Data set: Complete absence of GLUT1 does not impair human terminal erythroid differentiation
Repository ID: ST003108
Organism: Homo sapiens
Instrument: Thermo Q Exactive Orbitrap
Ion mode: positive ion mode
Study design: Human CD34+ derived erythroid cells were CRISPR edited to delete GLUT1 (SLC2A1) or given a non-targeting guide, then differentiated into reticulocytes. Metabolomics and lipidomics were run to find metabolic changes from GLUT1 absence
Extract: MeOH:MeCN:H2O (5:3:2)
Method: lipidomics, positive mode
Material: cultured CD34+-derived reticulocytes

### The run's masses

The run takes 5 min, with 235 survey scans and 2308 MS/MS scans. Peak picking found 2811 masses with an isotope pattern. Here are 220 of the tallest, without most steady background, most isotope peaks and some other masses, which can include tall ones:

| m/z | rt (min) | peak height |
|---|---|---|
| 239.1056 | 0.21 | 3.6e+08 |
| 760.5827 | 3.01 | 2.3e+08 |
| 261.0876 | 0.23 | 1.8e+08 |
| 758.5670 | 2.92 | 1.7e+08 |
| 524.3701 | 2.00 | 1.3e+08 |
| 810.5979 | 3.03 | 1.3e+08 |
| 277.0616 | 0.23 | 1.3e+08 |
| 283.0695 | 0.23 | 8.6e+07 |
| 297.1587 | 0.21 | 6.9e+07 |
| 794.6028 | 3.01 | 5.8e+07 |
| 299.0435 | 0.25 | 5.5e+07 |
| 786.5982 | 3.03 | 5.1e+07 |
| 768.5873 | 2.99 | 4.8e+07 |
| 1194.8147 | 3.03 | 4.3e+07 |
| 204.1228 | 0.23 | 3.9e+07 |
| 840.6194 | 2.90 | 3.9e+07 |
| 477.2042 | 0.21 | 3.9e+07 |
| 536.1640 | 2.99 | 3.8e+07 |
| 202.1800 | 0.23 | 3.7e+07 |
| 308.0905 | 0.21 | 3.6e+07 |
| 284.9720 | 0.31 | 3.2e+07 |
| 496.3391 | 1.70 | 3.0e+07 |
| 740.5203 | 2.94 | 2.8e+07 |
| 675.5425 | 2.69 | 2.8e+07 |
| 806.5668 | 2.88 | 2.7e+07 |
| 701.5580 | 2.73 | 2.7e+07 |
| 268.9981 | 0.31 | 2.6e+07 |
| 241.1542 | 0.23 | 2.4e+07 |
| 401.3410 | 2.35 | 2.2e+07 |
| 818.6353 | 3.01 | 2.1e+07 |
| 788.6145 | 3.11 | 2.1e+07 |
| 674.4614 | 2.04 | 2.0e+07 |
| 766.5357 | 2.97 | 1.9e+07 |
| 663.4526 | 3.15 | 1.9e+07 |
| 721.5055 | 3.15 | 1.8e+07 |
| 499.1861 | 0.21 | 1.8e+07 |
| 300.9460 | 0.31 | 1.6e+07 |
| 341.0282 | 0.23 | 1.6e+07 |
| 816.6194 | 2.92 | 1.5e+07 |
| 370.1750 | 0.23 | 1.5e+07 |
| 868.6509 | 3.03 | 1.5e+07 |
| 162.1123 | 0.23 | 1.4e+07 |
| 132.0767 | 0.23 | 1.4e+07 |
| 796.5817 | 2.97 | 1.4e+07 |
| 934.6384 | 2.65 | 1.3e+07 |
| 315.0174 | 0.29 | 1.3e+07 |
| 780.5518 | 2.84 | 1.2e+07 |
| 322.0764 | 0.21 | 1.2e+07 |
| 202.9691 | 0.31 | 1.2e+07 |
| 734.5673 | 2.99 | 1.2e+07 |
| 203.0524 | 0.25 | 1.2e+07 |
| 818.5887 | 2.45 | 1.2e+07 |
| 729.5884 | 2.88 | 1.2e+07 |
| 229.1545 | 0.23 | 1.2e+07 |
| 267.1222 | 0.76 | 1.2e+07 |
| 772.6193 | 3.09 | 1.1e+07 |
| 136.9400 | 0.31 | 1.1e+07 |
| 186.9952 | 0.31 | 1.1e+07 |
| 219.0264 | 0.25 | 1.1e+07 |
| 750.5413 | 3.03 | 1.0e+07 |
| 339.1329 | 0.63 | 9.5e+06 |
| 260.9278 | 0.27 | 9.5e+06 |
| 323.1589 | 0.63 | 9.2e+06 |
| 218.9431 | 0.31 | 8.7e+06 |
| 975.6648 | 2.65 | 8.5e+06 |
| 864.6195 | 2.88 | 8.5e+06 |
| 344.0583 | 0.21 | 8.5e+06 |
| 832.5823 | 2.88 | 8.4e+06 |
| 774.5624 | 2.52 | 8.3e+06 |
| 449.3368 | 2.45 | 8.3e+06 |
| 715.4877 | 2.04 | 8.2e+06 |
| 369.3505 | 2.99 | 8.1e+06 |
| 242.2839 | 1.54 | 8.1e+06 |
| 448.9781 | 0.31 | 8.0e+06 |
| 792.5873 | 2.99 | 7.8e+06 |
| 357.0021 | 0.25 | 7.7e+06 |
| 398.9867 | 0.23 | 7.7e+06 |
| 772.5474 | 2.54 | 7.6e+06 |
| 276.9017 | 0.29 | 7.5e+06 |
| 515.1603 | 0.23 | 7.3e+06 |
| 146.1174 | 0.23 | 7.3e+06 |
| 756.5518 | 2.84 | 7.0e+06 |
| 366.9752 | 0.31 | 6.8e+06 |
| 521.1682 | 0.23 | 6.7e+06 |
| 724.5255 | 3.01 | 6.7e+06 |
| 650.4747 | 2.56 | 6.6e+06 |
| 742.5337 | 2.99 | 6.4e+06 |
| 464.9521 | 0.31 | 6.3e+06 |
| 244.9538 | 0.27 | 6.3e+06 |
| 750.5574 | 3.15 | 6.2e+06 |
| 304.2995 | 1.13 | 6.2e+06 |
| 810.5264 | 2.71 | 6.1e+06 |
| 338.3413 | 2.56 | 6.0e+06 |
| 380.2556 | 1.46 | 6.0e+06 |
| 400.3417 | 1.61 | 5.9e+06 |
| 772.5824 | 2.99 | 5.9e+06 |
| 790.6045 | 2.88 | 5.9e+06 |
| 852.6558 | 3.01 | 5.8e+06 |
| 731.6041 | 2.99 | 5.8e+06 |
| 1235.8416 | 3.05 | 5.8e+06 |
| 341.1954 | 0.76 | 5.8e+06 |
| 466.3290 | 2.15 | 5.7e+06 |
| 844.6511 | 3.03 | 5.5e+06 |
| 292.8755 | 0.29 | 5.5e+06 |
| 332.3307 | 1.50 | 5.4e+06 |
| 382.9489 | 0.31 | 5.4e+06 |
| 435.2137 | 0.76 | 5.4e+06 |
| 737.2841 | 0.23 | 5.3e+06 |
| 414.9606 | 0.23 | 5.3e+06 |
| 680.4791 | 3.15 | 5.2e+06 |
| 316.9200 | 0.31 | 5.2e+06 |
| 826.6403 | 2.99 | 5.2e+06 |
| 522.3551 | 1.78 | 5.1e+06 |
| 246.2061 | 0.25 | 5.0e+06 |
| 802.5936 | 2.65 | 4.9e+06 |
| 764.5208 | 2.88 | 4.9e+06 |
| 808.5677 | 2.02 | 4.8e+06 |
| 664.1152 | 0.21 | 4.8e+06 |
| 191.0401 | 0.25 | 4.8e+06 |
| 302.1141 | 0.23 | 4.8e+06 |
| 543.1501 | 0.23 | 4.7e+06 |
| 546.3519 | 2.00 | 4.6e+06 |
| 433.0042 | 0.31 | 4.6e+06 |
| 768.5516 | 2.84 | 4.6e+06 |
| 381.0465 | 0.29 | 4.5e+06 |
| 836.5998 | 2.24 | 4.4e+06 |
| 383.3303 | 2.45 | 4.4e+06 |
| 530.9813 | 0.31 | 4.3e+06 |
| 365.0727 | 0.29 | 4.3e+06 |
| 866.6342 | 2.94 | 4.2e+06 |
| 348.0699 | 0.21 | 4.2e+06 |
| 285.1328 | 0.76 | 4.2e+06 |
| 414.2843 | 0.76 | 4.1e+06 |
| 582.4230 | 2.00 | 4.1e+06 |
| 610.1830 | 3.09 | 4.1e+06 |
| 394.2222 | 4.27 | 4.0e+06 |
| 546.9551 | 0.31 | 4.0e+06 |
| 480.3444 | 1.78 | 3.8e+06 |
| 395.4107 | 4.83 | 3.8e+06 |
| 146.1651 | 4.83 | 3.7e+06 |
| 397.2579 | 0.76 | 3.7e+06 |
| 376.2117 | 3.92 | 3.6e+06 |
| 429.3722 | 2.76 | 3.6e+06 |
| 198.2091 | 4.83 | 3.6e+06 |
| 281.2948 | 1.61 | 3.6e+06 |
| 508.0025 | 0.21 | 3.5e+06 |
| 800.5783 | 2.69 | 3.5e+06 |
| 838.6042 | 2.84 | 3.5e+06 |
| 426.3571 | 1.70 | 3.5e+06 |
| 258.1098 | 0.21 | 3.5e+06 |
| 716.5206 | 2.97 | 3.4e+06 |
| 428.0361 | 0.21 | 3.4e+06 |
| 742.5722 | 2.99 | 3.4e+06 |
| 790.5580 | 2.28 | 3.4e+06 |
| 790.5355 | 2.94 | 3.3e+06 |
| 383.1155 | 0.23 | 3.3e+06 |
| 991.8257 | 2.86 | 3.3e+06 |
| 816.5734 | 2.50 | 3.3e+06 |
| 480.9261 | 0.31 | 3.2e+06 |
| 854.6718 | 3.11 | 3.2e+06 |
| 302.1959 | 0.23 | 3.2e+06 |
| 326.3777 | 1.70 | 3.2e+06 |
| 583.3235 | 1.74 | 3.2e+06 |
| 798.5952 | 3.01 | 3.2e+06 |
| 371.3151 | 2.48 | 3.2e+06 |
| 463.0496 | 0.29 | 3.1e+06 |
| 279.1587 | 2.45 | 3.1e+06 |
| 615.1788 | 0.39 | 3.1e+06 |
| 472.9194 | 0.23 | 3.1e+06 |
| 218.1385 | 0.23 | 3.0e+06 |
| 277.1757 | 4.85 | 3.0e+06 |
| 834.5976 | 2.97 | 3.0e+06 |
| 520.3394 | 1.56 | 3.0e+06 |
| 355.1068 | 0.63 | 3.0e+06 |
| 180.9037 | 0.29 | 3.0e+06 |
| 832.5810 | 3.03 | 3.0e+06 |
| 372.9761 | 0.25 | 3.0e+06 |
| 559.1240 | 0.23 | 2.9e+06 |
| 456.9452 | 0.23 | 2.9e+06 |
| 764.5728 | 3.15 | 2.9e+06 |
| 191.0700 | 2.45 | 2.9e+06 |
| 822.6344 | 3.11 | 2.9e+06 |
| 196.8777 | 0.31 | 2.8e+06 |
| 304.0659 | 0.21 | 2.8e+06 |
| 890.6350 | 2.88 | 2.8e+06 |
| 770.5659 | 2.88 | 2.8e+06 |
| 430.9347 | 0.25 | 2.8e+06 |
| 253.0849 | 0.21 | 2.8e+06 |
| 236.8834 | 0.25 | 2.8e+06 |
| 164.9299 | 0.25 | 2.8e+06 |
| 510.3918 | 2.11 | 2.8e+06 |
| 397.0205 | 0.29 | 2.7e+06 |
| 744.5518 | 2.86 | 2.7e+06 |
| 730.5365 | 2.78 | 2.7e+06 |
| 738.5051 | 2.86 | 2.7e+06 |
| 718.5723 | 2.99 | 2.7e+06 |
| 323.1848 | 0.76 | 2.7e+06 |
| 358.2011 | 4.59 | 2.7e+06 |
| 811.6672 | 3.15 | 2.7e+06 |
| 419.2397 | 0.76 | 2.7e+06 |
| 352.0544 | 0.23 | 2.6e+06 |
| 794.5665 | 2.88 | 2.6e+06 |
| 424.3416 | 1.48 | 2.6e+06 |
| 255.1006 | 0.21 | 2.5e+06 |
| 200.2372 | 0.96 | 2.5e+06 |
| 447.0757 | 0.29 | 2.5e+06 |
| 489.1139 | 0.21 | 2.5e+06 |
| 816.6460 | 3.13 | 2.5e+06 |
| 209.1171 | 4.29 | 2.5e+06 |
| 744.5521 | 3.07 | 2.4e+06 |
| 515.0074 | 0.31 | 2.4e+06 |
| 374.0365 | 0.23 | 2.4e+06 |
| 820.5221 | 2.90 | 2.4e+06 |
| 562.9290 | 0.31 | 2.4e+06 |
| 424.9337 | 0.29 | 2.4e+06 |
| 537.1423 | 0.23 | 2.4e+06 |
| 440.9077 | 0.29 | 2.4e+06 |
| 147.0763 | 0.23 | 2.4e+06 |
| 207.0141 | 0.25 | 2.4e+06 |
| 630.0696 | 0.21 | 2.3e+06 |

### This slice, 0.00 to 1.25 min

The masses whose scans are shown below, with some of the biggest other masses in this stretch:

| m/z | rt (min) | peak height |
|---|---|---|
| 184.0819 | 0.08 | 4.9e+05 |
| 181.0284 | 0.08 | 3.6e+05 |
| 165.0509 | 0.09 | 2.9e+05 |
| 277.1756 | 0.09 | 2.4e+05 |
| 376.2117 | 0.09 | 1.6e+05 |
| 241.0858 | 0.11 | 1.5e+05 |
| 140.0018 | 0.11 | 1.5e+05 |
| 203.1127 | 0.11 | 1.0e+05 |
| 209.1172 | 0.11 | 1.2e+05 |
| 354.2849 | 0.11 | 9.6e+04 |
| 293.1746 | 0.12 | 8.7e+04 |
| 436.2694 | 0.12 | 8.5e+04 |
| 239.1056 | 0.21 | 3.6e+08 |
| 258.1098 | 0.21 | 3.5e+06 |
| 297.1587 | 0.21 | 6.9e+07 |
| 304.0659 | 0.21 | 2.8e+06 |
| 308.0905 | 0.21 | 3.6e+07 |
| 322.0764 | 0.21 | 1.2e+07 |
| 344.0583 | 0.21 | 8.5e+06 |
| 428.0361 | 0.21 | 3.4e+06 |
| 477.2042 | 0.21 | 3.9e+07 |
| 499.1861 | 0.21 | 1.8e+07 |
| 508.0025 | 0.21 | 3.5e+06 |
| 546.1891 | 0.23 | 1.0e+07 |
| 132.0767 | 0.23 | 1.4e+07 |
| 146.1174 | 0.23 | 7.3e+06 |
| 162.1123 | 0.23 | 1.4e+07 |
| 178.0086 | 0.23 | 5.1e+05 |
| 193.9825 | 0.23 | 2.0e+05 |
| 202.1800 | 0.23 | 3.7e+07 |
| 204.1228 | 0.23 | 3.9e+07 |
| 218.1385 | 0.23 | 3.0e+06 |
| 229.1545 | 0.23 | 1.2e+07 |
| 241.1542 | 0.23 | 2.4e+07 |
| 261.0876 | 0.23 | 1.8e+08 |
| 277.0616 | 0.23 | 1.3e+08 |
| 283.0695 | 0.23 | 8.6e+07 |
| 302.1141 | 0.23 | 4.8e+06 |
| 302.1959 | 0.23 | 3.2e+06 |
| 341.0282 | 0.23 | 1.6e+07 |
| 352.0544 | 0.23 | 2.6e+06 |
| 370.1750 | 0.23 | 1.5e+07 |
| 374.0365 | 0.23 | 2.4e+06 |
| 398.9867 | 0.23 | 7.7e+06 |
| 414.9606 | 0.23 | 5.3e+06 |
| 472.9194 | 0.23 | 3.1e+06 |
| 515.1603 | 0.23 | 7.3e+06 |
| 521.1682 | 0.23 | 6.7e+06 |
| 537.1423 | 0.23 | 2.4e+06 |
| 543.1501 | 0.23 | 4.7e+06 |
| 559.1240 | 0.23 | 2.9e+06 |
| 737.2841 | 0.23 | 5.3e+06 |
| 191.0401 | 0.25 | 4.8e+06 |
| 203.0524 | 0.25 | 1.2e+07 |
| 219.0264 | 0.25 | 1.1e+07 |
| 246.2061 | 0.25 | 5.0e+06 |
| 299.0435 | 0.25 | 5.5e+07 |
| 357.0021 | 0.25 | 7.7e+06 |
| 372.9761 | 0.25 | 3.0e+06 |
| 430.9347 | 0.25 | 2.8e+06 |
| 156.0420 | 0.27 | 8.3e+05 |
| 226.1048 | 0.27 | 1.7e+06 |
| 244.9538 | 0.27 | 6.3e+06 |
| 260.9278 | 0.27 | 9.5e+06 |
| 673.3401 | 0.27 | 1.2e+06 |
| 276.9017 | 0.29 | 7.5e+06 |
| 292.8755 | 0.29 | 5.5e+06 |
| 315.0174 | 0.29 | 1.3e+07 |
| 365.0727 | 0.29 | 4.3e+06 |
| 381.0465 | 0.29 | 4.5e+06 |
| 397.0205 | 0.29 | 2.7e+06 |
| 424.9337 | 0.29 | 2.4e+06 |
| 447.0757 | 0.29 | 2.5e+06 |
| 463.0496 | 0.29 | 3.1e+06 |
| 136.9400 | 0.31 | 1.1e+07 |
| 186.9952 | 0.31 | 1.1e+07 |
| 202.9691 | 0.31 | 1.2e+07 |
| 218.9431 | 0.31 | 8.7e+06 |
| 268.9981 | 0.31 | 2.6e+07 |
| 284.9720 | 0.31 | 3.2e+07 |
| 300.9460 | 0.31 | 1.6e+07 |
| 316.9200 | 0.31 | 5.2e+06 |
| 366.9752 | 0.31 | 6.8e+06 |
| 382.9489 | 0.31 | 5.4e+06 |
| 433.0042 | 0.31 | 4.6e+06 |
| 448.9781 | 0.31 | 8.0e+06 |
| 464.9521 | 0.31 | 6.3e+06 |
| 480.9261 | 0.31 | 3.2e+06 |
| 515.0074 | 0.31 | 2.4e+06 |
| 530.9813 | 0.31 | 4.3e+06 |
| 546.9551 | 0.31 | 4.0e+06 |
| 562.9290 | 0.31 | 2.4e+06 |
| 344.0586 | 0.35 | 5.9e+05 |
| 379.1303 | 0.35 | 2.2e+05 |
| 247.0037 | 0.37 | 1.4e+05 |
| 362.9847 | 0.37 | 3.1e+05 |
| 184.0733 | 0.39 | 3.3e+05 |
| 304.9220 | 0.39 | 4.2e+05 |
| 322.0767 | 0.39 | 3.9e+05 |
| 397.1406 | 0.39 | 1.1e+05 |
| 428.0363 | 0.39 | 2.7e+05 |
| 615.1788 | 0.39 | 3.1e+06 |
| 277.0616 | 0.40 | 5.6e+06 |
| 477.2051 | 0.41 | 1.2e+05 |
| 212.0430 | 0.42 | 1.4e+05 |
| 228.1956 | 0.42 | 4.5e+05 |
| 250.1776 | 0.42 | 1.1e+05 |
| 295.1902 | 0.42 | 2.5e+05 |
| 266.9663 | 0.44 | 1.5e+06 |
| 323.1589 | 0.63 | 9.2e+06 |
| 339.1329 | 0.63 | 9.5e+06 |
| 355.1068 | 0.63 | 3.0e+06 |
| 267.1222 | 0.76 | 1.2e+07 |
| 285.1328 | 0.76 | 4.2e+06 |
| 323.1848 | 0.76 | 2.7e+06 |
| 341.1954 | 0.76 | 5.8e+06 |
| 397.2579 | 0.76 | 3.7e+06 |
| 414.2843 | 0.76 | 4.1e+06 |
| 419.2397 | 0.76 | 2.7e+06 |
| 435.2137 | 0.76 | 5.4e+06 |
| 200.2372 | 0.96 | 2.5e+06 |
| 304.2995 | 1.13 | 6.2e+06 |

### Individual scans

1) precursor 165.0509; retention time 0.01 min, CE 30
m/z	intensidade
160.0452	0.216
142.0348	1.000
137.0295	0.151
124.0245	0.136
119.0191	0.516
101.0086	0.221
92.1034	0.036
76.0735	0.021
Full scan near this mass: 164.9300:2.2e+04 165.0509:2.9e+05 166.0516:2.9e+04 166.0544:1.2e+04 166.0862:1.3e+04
Reads as magnesium adduct ion (MgC6H9N2O2+). (p = 0.94)

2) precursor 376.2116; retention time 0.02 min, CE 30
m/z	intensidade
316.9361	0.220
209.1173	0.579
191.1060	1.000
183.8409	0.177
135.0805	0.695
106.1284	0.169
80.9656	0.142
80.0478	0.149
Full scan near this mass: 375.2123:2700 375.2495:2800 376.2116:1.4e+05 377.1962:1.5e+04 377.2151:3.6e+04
Composition C21H30NO5+; not identified further. This scan alone may not settle the call.

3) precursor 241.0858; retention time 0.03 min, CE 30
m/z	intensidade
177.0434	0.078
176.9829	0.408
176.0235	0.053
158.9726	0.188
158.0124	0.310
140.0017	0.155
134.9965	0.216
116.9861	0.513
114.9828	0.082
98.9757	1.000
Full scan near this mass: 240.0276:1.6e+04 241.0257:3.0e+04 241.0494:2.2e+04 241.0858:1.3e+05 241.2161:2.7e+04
Reads as calcium adduct ion (CaC9H17N2O3+). (p = 0.76) The spectrum may be mixed.

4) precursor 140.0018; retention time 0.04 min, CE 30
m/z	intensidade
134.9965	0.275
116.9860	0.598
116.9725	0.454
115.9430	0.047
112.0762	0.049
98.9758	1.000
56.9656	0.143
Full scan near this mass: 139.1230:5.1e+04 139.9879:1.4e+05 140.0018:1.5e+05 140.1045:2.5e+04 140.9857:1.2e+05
Reads as inorganic or metal-containing ion. (p = 0.80) The spectrum may be mixed.

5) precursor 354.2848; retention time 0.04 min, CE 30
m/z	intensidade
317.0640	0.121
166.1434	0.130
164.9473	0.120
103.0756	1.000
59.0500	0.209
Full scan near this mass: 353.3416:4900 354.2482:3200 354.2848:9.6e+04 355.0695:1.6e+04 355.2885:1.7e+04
Fragment formulas: 103.0756 C5H11O2+, 59.0500 C3H7O+. Best ion formula, uncertain: C17H40NO6+. (p = 0.62)

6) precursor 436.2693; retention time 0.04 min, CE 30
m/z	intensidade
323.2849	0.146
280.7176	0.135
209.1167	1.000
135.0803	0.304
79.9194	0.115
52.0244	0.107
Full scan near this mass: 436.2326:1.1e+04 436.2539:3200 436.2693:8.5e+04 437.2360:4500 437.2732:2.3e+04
Composition C24H38NO6+; not identified further. This scan alone may not settle the call.

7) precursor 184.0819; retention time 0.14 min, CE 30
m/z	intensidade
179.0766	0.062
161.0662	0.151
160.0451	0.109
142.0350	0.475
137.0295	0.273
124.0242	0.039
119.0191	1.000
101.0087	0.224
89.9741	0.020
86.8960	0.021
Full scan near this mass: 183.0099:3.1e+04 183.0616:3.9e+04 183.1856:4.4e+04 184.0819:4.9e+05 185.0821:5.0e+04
Reads as magnesium adduct ion (MgC7H14NO3+). (p = 0.67)

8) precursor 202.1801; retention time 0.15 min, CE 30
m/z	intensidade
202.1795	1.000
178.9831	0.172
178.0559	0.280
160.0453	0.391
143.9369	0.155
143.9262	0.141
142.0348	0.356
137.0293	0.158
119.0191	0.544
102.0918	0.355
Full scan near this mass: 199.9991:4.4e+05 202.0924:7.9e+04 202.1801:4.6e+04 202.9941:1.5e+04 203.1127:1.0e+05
Best ion formula, uncertain: C11H24NO2+. Much of the strong signal is not assigned to this ion. The spectrum may be mixed.

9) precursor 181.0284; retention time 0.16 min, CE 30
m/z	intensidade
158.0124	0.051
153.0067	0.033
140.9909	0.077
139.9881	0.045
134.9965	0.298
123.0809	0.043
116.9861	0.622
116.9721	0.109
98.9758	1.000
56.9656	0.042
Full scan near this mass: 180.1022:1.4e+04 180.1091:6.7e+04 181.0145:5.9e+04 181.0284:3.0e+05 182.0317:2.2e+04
Reads as inorganic or metal-containing ion. (p = 0.80)

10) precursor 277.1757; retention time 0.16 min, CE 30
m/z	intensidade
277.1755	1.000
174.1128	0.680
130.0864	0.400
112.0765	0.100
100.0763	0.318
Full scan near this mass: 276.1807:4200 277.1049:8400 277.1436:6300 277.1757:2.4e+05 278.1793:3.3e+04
Assigned ions: 174.1128 C8H16NO3+, 130.0864 C6H12NO2+, 112.0765 C6H10NO+, 100.0763 C5H10NO+. Best ion formula, uncertain: C12H25N2O5+. (p = 0.81)

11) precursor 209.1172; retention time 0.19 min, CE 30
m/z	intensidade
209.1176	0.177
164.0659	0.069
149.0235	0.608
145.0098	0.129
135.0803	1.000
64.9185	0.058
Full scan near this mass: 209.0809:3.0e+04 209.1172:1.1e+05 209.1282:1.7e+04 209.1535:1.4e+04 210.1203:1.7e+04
Best ion formula, uncertain: C12H17O3+. Possibly formed in the source. (p = 0.83)

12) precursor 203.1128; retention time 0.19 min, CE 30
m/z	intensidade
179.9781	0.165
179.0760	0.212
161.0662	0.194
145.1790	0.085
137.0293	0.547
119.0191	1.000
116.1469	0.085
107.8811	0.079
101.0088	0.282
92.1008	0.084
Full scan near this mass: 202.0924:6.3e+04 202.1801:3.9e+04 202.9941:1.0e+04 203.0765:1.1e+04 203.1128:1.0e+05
Reads as magnesium adduct ion (MgC8H19O4+). (p = 0.80)

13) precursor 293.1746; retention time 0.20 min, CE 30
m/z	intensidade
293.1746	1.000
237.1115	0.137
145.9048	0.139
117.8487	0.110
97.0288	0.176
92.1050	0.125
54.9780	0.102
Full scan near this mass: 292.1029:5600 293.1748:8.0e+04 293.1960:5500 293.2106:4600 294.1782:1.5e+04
Best ion formula, uncertain: C17H25O4+. This scan alone may not settle the call.

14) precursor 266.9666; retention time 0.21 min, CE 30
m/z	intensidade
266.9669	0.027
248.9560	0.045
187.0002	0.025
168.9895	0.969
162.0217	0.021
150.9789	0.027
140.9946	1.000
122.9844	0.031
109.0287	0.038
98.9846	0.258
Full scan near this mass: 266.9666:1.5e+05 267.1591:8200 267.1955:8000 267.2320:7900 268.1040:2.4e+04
Losses from the precursor: H3PO4 to 168.9895. Fragment formulas: 168.9895 C3H6O6P+, 140.9946 C2H6O5P+. Tentatively 2,3-Bisphosphoglyceric acid, O=C(O)C(COP(=O)(O)O)OP(=O)(O)O (C3H8O10P2, [M+H]+). (p = 0.58). Likely class: Organic phosphonic acids and derivatives.
Structure candidates for C3H8O10P2 [M+H]+, most likely first: 2,3-Bisphosphoglyceric acid, O=C(O)C(COP(=O)(O)O)OP(=O)(O)O, p=58%; 1,3-Bisphosphoglyceric acid, O=C(OP(=O)(O)O)C(O)COP(=O)(O)O, p=9%; (1,2-dihydroxy-3-oxo-3-phosphonooxypropyl)phosphonic acid, O=C(OP(=O)(O)O)C(O)C(O)P(=O)(O)O, p=3%; something else, p=30%

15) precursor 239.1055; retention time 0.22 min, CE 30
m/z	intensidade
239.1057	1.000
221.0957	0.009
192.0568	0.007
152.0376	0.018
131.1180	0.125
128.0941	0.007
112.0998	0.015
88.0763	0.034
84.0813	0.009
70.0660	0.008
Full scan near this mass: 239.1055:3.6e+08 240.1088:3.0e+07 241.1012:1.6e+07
The precursor loses H2O (water) to 221.0957. [M+H]+ of 4-(2-Hydroxyethyl)-1-piperazineethanesulfonic acid (C8H18N2O4S); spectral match. O=S(=O)([O-])CCN1CC[NH+](CCO)CC1. Compound class: Organoheterocyclic compounds > Diazinanes.

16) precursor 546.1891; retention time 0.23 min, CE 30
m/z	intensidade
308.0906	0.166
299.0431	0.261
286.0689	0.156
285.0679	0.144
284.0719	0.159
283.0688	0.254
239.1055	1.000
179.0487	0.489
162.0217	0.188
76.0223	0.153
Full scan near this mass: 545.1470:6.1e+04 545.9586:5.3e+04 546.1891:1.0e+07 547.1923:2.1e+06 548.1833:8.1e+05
No annotation.

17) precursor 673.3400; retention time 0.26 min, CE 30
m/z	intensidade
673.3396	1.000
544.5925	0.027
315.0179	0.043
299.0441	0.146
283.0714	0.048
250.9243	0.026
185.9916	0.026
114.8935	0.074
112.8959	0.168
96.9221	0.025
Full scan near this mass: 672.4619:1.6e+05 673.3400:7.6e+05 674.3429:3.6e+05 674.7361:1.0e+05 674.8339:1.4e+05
Best ion formula, uncertain: C28H58KO15+. This ion alone may not settle the call.

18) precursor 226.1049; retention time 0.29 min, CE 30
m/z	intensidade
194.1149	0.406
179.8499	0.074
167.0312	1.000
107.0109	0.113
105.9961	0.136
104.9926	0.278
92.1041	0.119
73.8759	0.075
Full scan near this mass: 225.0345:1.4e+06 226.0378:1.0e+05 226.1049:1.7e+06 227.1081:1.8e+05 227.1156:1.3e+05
Losses from the precursor: C3H9N to 167.0312. [M+Na]+ of C9H17NO4, probably Acetylcarnitine, CC(=O)OC(CC(=O)O)C[N+](C)(C)C. (p = 0.75) Likely class: Carboxylic acids and derivatives. This ion alone may not settle the call.

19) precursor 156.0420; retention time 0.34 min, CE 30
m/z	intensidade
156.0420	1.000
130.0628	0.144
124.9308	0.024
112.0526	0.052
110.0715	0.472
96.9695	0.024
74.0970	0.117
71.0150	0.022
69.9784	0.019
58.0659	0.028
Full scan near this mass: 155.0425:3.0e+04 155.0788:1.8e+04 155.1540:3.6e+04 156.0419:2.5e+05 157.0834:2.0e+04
Losses from the precursor: CO2 to 112.0526.

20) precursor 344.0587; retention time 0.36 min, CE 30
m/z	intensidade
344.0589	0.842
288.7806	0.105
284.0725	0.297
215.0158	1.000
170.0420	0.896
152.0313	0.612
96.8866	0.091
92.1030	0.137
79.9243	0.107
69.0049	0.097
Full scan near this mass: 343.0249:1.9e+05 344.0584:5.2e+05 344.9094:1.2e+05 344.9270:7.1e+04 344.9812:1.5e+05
Composition C11H15NNaO10+; not identified further. This scan alone may not settle the call.

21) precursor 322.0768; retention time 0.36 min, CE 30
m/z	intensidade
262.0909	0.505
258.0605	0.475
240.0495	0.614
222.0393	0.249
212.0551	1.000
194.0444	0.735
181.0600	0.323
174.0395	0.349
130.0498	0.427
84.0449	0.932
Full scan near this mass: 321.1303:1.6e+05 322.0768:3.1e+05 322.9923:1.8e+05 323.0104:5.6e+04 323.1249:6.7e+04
Fragment formulas: 212.0551 C9H10NO5+, 84.0449 C4H6NO+. Likely formula C11H15NO10 ([M+H]+, ion C11H16NO10+).

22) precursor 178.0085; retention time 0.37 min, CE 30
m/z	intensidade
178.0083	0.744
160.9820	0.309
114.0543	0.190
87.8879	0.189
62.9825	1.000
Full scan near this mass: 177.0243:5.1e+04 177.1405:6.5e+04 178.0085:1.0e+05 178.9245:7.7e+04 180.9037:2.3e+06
Reads as inorganic or metal-containing ion. (p = 0.65)

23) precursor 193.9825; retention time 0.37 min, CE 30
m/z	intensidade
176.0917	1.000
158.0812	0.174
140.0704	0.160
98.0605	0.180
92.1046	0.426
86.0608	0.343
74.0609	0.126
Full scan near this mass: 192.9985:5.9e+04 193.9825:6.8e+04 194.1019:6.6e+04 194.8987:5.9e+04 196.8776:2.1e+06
Unassigned. The spectrum may be mixed.

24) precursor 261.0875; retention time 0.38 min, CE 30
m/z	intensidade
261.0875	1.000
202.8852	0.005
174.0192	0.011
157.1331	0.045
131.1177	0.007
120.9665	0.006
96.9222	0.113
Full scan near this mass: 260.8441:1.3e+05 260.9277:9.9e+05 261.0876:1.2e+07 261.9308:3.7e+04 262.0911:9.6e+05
Comes out with scan 15, and together they fit one molecule, C8H18N2O4S, as [M+H]+ there and [M+Na]+ here. The ion is then C8H18N2NaO4S+.

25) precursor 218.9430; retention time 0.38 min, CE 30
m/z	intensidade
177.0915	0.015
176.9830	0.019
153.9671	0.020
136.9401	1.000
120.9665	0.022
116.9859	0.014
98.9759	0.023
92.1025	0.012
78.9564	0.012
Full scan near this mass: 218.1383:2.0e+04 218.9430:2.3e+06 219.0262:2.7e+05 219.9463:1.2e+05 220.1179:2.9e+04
Reads as inorganic or metal-containing ion. (p = 0.80)

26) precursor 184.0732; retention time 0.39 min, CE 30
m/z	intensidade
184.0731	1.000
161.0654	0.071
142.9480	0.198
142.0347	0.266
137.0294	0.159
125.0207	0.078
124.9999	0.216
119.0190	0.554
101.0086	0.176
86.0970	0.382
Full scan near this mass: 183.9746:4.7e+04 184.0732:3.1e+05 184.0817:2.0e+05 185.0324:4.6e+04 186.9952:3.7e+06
Losses from the precursor: C3H9N to 124.9999, H3PO4 to 86.0970. Composition C5H15NO4P+; not identified further. The spectrum may be mixed.

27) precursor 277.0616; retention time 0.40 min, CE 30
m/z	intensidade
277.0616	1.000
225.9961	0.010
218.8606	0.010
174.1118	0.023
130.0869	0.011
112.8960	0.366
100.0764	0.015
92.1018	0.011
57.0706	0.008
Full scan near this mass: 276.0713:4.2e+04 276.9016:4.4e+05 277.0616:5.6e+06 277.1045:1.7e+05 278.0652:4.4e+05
Composition C8H18KN2O4S+; not identified further. This ion alone may not settle the call.

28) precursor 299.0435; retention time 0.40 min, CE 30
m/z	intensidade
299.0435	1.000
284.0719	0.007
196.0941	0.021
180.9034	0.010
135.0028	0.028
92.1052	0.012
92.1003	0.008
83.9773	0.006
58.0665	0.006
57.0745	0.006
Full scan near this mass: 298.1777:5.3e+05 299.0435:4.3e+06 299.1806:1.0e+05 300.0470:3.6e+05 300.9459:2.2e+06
Best ion formula, uncertain: C8H17KN2NaO4S+. This ion alone may not settle the call.

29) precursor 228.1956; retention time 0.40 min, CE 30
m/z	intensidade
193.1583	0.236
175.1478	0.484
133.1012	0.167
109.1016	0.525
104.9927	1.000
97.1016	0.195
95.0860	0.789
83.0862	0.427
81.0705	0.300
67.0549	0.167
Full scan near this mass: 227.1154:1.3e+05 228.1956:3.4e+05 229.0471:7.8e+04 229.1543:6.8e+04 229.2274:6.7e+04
Losses from the precursor: H2O + NH3 to 193.1583. Peaks explained: 109.1016 C8H13+, 95.0860 C7H11+. Composition C13H26NO2+; not identified further. (p = 1.00) Likely class: Fatty Acyls.

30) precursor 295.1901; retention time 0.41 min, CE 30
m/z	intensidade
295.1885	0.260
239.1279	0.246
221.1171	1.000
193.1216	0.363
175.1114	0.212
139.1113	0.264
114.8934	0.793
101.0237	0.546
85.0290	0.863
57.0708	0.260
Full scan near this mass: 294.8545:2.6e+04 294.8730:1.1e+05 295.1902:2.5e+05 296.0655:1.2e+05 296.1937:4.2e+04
Losses from the precursor: C4H8 to 239.1279. Assigned product ions: 221.1171 C13H17O3+, 101.0237 C4H5O3+, 85.0290 C4H5O2+. Likely formula C17H26O4 ([M+H]+, ion C17H27O4+). (p = 0.75)

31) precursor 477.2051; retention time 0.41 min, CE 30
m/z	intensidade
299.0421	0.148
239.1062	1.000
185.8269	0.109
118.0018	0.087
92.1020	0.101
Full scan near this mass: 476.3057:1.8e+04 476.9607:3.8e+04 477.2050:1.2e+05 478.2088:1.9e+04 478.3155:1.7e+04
Best ion formula, uncertain: C16H37N4O8S2+. This ion alone may not settle the call. (p = 0.51)

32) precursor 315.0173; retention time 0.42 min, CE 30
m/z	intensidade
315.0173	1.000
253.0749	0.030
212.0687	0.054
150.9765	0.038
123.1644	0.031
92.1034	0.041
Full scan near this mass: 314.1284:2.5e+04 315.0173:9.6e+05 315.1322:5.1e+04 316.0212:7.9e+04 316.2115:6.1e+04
Reads as inorganic or metal-containing ion. This scan alone may not settle the call. (p = 0.78)

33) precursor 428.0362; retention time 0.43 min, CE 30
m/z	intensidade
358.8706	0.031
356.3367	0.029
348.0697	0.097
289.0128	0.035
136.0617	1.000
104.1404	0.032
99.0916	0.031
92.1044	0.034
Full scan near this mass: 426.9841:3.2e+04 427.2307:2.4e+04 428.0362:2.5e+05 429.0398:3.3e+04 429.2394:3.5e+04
[M+H]+ of C10H15N5O10P2; probably Adenosine 5'-diphosphate, Nc1ncnc2c1ncn2C1OC(COP(=O)(O)OP(=O)(O)O)C(O)C1O or a near isomer. (p = 0.80). Likely class: Purine nucleotides.
Structure candidates for C10H15N5O10P2 [M+H]+, most likely first: Adenosine 5'-diphosphate, Nc1ncnc2c1ncn2C1OC(COP(=O)(O)OP(=O)(O)O)C(O)C1O, p=50%; Adenosine 3',5'-diphosphate, Nc1ncnc2c1ncn2C1OC(COP(=O)(O)O)C(OP(=O)(O)O)C1O, p=5%; Nc1ncnc2c1ncn2C1OC(COP(=O)(O)O)C(O)(P(=O)(O)O)C1O, p=3%; something else, p=42%

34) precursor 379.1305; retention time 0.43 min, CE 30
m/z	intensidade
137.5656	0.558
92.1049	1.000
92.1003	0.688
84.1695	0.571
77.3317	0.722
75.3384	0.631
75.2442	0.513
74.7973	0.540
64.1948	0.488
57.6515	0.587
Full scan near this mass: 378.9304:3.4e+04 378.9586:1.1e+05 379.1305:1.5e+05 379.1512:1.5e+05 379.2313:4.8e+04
Composition C21H24KO4+; not identified further. This ion alone may not settle the call. Much of the strong signal is not assigned to this ion. The spectrum may be mixed.

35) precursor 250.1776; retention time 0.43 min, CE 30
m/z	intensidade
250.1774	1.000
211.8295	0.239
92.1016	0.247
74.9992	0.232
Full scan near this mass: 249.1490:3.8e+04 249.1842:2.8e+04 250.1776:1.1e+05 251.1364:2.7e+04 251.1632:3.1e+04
Composition C13H25NNaO2+; not identified further. This ion alone may not settle the call.

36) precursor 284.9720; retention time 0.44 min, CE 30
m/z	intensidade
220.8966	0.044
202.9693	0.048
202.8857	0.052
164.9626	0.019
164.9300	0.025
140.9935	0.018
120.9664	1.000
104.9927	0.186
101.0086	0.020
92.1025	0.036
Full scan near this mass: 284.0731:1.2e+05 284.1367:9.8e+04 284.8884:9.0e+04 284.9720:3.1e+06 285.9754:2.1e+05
Reads as inorganic or metal-containing ion. (p = 0.80)

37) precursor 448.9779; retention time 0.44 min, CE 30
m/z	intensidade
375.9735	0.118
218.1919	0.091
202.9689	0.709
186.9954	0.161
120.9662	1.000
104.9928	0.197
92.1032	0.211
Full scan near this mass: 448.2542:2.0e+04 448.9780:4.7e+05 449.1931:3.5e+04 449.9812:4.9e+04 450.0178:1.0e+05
Reads as inorganic or metal-containing ion. (p = 0.80)

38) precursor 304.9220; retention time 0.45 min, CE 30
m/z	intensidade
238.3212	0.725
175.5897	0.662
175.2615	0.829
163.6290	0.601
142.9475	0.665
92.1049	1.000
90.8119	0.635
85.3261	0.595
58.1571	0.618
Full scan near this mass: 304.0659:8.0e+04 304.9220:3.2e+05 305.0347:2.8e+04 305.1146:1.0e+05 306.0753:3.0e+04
This mass peaks at the same time as that of scan 14, and the two masses fit one molecule, C3H8O10P2, as [M+H]+ there and [M+K]+ here. So this ion is probably C3H8KO10P2+.

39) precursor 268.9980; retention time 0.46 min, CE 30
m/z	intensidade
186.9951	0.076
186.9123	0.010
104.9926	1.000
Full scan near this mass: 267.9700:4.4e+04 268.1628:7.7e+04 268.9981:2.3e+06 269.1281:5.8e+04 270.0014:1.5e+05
Reads as salt cluster ion (C6H9O6Na4+). (p = 0.97)

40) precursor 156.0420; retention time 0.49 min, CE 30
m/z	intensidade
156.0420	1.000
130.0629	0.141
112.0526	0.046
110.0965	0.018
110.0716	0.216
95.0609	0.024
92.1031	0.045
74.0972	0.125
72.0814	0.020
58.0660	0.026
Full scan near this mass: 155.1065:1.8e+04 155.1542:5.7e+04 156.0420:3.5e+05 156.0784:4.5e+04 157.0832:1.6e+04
Losses from the precursor: CO2 to 112.0526, H3PO4 to 58.0660. Best ion formula, uncertain: C3H11NO4P+. The call may need more than this one scan.

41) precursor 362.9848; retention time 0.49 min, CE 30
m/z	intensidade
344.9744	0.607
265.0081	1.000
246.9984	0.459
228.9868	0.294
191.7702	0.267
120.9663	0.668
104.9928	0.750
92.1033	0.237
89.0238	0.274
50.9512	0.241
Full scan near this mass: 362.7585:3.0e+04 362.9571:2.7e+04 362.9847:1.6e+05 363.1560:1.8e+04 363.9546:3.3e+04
Losses from the precursor: H2O to 344.9744, H3PO4 to 265.0081. Best ion formula, uncertain: C6H14NaO12P2+. This scan alone may not settle the call.

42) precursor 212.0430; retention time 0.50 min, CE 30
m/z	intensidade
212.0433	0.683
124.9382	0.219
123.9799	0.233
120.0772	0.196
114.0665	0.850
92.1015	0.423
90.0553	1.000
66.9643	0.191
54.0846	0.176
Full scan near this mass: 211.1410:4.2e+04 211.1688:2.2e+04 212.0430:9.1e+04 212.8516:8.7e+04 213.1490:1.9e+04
Losses from the precursor: H3PO4 to 114.0665. Assigned ions: 123.9799 CH3NO4P+, 120.0772 C3H10N3O2+, 114.0665 C4H8N3O+, 90.0553 C3H8NO2+. [M+H]+ of C4H10N3O5P, probably Phosphocreatine, CN(CC(=O)O)C(=N)NP(=O)(O)O. (p = 0.88). Likely class: Carboxylic acids and derivatives.
Structure candidates for C4H10N3O5P [M+H]+, most likely first: Phosphocreatine, CN(CC(=O)O)C(=N)NP(=O)(O)O, p=88%; something else, p=12%

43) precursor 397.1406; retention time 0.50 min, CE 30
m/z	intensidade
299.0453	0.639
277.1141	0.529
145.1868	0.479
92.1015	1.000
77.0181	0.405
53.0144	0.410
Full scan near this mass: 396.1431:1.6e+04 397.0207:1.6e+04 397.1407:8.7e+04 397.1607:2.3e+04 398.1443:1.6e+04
Composition C21H26KO5+; not identified further. This ion alone may not settle the call. Much of the strong signal is not assigned to this ion.

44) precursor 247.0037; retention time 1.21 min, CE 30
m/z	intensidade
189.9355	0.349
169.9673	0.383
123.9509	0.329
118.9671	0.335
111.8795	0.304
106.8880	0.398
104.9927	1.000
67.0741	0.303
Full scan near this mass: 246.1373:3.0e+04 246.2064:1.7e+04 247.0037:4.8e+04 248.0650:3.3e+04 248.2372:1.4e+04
Reads as inorganic or metal-containing ion. (p = 0.65)

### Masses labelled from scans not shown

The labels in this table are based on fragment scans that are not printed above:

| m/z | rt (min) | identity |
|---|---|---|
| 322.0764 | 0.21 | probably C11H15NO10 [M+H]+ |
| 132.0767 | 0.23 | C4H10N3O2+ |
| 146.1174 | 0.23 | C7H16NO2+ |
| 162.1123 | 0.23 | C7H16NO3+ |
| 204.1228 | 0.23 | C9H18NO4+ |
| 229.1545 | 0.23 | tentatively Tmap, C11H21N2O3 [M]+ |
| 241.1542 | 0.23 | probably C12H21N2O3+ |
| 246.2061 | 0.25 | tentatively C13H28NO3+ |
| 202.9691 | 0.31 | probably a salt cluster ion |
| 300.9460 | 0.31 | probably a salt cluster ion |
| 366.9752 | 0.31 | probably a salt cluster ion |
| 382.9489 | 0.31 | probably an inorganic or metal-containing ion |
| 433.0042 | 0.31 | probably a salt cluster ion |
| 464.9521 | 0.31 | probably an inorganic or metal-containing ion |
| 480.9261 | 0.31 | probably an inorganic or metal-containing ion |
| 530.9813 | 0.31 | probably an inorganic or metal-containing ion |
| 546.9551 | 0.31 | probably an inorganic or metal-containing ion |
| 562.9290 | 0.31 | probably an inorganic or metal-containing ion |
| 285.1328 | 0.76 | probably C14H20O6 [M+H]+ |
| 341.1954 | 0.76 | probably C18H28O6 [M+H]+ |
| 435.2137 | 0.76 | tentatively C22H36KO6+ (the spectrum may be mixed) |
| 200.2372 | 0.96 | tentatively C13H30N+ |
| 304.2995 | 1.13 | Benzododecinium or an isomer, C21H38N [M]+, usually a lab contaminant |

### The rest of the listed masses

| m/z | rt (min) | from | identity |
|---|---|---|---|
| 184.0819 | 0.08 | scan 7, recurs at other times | probably a magnesium adduct ion (perhaps background, or a peak's tail) |
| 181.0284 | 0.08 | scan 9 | probably an inorganic or metal-containing ion |
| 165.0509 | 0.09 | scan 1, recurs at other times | probably a magnesium adduct ion (perhaps background, or a peak's tail) |
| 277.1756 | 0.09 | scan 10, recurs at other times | tentatively C12H25N2O5+ (perhaps background, or a peak's tail) |
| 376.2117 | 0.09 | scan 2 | probably C21H30NO5+ |
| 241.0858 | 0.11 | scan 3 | probably a calcium adduct ion |
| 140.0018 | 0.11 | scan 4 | probably an inorganic or metal-containing ion |
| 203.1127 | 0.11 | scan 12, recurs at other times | probably a magnesium adduct ion (perhaps background, or a peak's tail) |
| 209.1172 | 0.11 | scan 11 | tentatively C12H17O3+ |
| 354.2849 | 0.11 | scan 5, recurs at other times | tentatively C17H40NO6+ (perhaps background, or a peak's tail) |
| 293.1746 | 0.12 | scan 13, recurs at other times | tentatively C17H25O4+ (perhaps background, or a peak's tail) |
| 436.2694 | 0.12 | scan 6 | probably C24H38NO6+ |
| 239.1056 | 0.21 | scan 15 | putatively 4-(2-Hydroxyethyl)-1-piperazineethanesulfonic acid, C8H18N2O4S [M+H]+, usually a lab contaminant |
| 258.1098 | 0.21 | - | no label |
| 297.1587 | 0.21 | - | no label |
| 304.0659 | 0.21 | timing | probably [M+H-H2O]+ of the molecule that gives 322.0764 (C11H15NO10) |
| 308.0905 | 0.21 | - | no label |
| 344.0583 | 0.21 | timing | probably [M+Na]+ of the molecule that gives 322.0764 (C11H15NO10) |
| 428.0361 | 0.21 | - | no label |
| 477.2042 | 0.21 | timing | probably [2M+H]+ of the molecule that gives 239.1056 (C8H18N2O4S), usually a lab contaminant |
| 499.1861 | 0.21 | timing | probably [2M+Na]+ of the molecule that gives 239.1056 (C8H18N2O4S), usually a lab contaminant |
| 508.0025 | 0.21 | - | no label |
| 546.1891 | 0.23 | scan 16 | no label |
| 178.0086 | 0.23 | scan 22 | probably an inorganic or metal-containing ion |
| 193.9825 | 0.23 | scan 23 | no label |
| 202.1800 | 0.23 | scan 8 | tentatively C11H24NO2+ (the spectrum may be mixed) |
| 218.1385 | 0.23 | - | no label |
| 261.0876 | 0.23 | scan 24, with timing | probably [M+Na]+ of the molecule that gives 239.1056 (C8H18N2O4S), usually a lab contaminant |
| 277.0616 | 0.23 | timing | probably [M+K]+ of the molecule that gives 239.1056 (C8H18N2O4S), usually a lab contaminant |
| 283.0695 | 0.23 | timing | probably [M+2Na-H]+ of the molecule that gives 239.1056 (C8H18N2O4S), usually a lab contaminant |
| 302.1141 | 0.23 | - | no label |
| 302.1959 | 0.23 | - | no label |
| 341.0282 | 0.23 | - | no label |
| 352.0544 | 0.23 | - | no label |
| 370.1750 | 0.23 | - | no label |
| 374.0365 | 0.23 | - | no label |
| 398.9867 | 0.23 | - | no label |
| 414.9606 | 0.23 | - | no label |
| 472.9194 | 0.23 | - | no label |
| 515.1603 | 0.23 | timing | probably [2M+K]+ of the molecule that gives 239.1056 (C8H18N2O4S), usually a lab contaminant |
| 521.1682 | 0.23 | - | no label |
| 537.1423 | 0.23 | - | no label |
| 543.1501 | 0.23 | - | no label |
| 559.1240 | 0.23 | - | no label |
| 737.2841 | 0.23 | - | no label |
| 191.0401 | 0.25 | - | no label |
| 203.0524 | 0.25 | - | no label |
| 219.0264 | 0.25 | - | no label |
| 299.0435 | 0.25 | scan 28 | tentatively C8H17KN2NaO4S+ |
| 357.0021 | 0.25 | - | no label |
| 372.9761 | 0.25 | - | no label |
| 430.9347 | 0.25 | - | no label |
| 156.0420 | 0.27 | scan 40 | tentatively C3H11NO4P+ |
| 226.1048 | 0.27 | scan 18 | likely Acetylcarnitine, C9H17NO4 [M+Na]+ |
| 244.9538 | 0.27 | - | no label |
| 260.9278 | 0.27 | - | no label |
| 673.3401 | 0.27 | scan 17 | tentatively C28H58KO15+, in a PEG-type series, so probably a contaminant |
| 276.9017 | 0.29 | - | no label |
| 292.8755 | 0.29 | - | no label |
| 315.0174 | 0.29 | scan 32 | probably an inorganic or metal-containing ion |
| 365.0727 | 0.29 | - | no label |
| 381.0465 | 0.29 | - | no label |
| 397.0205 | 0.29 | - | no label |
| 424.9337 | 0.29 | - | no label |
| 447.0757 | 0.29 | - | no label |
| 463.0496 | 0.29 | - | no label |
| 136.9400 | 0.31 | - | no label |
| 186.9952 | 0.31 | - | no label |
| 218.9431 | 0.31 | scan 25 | probably an inorganic or metal-containing ion |
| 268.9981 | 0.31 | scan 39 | probably a salt cluster ion |
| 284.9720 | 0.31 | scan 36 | probably an inorganic or metal-containing ion |
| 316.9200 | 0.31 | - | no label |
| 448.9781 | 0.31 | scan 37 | probably an inorganic or metal-containing ion |
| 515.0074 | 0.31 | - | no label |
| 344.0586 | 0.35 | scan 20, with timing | probably [M+Na]+ of the molecule that gives 322.0767 (C11H15NO10) |
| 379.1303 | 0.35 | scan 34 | probably C21H24KO4+ (the spectrum may be mixed) |
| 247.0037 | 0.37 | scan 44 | probably an inorganic or metal-containing ion |
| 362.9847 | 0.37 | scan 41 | tentatively C6H14NaO12P2+ |
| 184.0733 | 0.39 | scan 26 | probably C5H15NO4P+ (the spectrum may be mixed) |
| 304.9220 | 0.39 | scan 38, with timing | probably [M+K]+ of the molecule that gives 266.9663 (tentatively 2,3-Bisphosphoglyceric acid) |
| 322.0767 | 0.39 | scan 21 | probably C11H15NO10 [M+H]+ |
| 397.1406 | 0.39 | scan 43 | probably C21H26KO5+ (the spectrum may be mixed) |
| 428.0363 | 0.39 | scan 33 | likely Adenosine 5'-diphosphate or an isomer, C10H15N5O10P2 [M+H]+ |
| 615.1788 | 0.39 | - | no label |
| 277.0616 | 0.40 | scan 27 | probably C8H18KN2O4S+ |
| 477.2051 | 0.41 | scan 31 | tentatively C16H37N4O8S2+ |
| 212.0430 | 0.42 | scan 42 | likely Phosphocreatine, C4H10N3O5P [M+H]+ |
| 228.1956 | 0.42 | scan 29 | C13H26NO2+ |
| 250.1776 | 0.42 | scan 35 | probably C13H25NNaO2+ |
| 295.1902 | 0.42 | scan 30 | probably C17H26O4 [M+H]+ |
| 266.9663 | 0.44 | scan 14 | tentatively 2,3-Bisphosphoglyceric acid, C3H8O10P2 [M+H]+ |
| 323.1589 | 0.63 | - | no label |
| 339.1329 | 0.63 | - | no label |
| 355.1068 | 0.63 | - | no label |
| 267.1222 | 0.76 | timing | probably [M+H-H2O]+ of the molecule that gives 285.1328 (C14H20O6) |
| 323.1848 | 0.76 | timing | probably [M+H-H2O]+ of the molecule that gives 341.1954 (C18H28O6) |
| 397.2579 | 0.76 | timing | probably [M+H]+ of the molecule that gives 435.2137 (tentatively C22H36O6) |
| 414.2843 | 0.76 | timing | probably [M+NH4]+ of the molecule that gives 435.2137 (tentatively C22H36O6) |
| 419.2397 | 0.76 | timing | probably [M+Na]+ of the molecule that gives 435.2137 (tentatively C22H36O6) |

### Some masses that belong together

- At 0.21 min, 7 masses probably come from one molecule, putatively 4-(2-Hydroxyethyl)-1-piperazineethanesulfonic acid (C8H18N2O4S), usually a lab contaminant: 239.1056 [M+H]+, 261.0876 [M+Na]+, 277.0616 [M+K]+, 283.0695 [M+2Na-H]+, 477.2042 [2M+H]+, 499.1861 [2M+Na]+ and 515.1603 [2M+K]+.
- At 0.21 min, 3 masses probably come from one molecule, C11H15NO10: 322.0764 [M+H]+, 344.0583 [M+Na]+ and 304.0659 [M+H-H2O]+.
- At 0.39 min, 2 masses probably come from one molecule, C11H15NO10: 322.0767 [M+H]+ and 344.0586 [M+Na]+.
- At 0.44 min, 2 masses probably come from one molecule, tentatively 2,3-Bisphosphoglyceric acid (C3H8O10P2): 266.9663 [M+H]+ and 304.9220 [M+K]+.
- At 0.76 min, 2 masses probably come from one molecule, C18H28O6: 341.1954 [M+H]+ and 323.1848 [M+H-H2O]+.
- At 0.76 min, 2 masses probably come from one molecule, C14H20O6: 285.1328 [M+H]+ and 267.1222 [M+H-H2O]+.
- At 0.76 min, 4 masses probably come from one molecule, C22H36O6: 435.2137 [M+K]+, 397.2579 [M+H]+, 419.2397 [M+Na]+ and 414.2843 [M+NH4]+.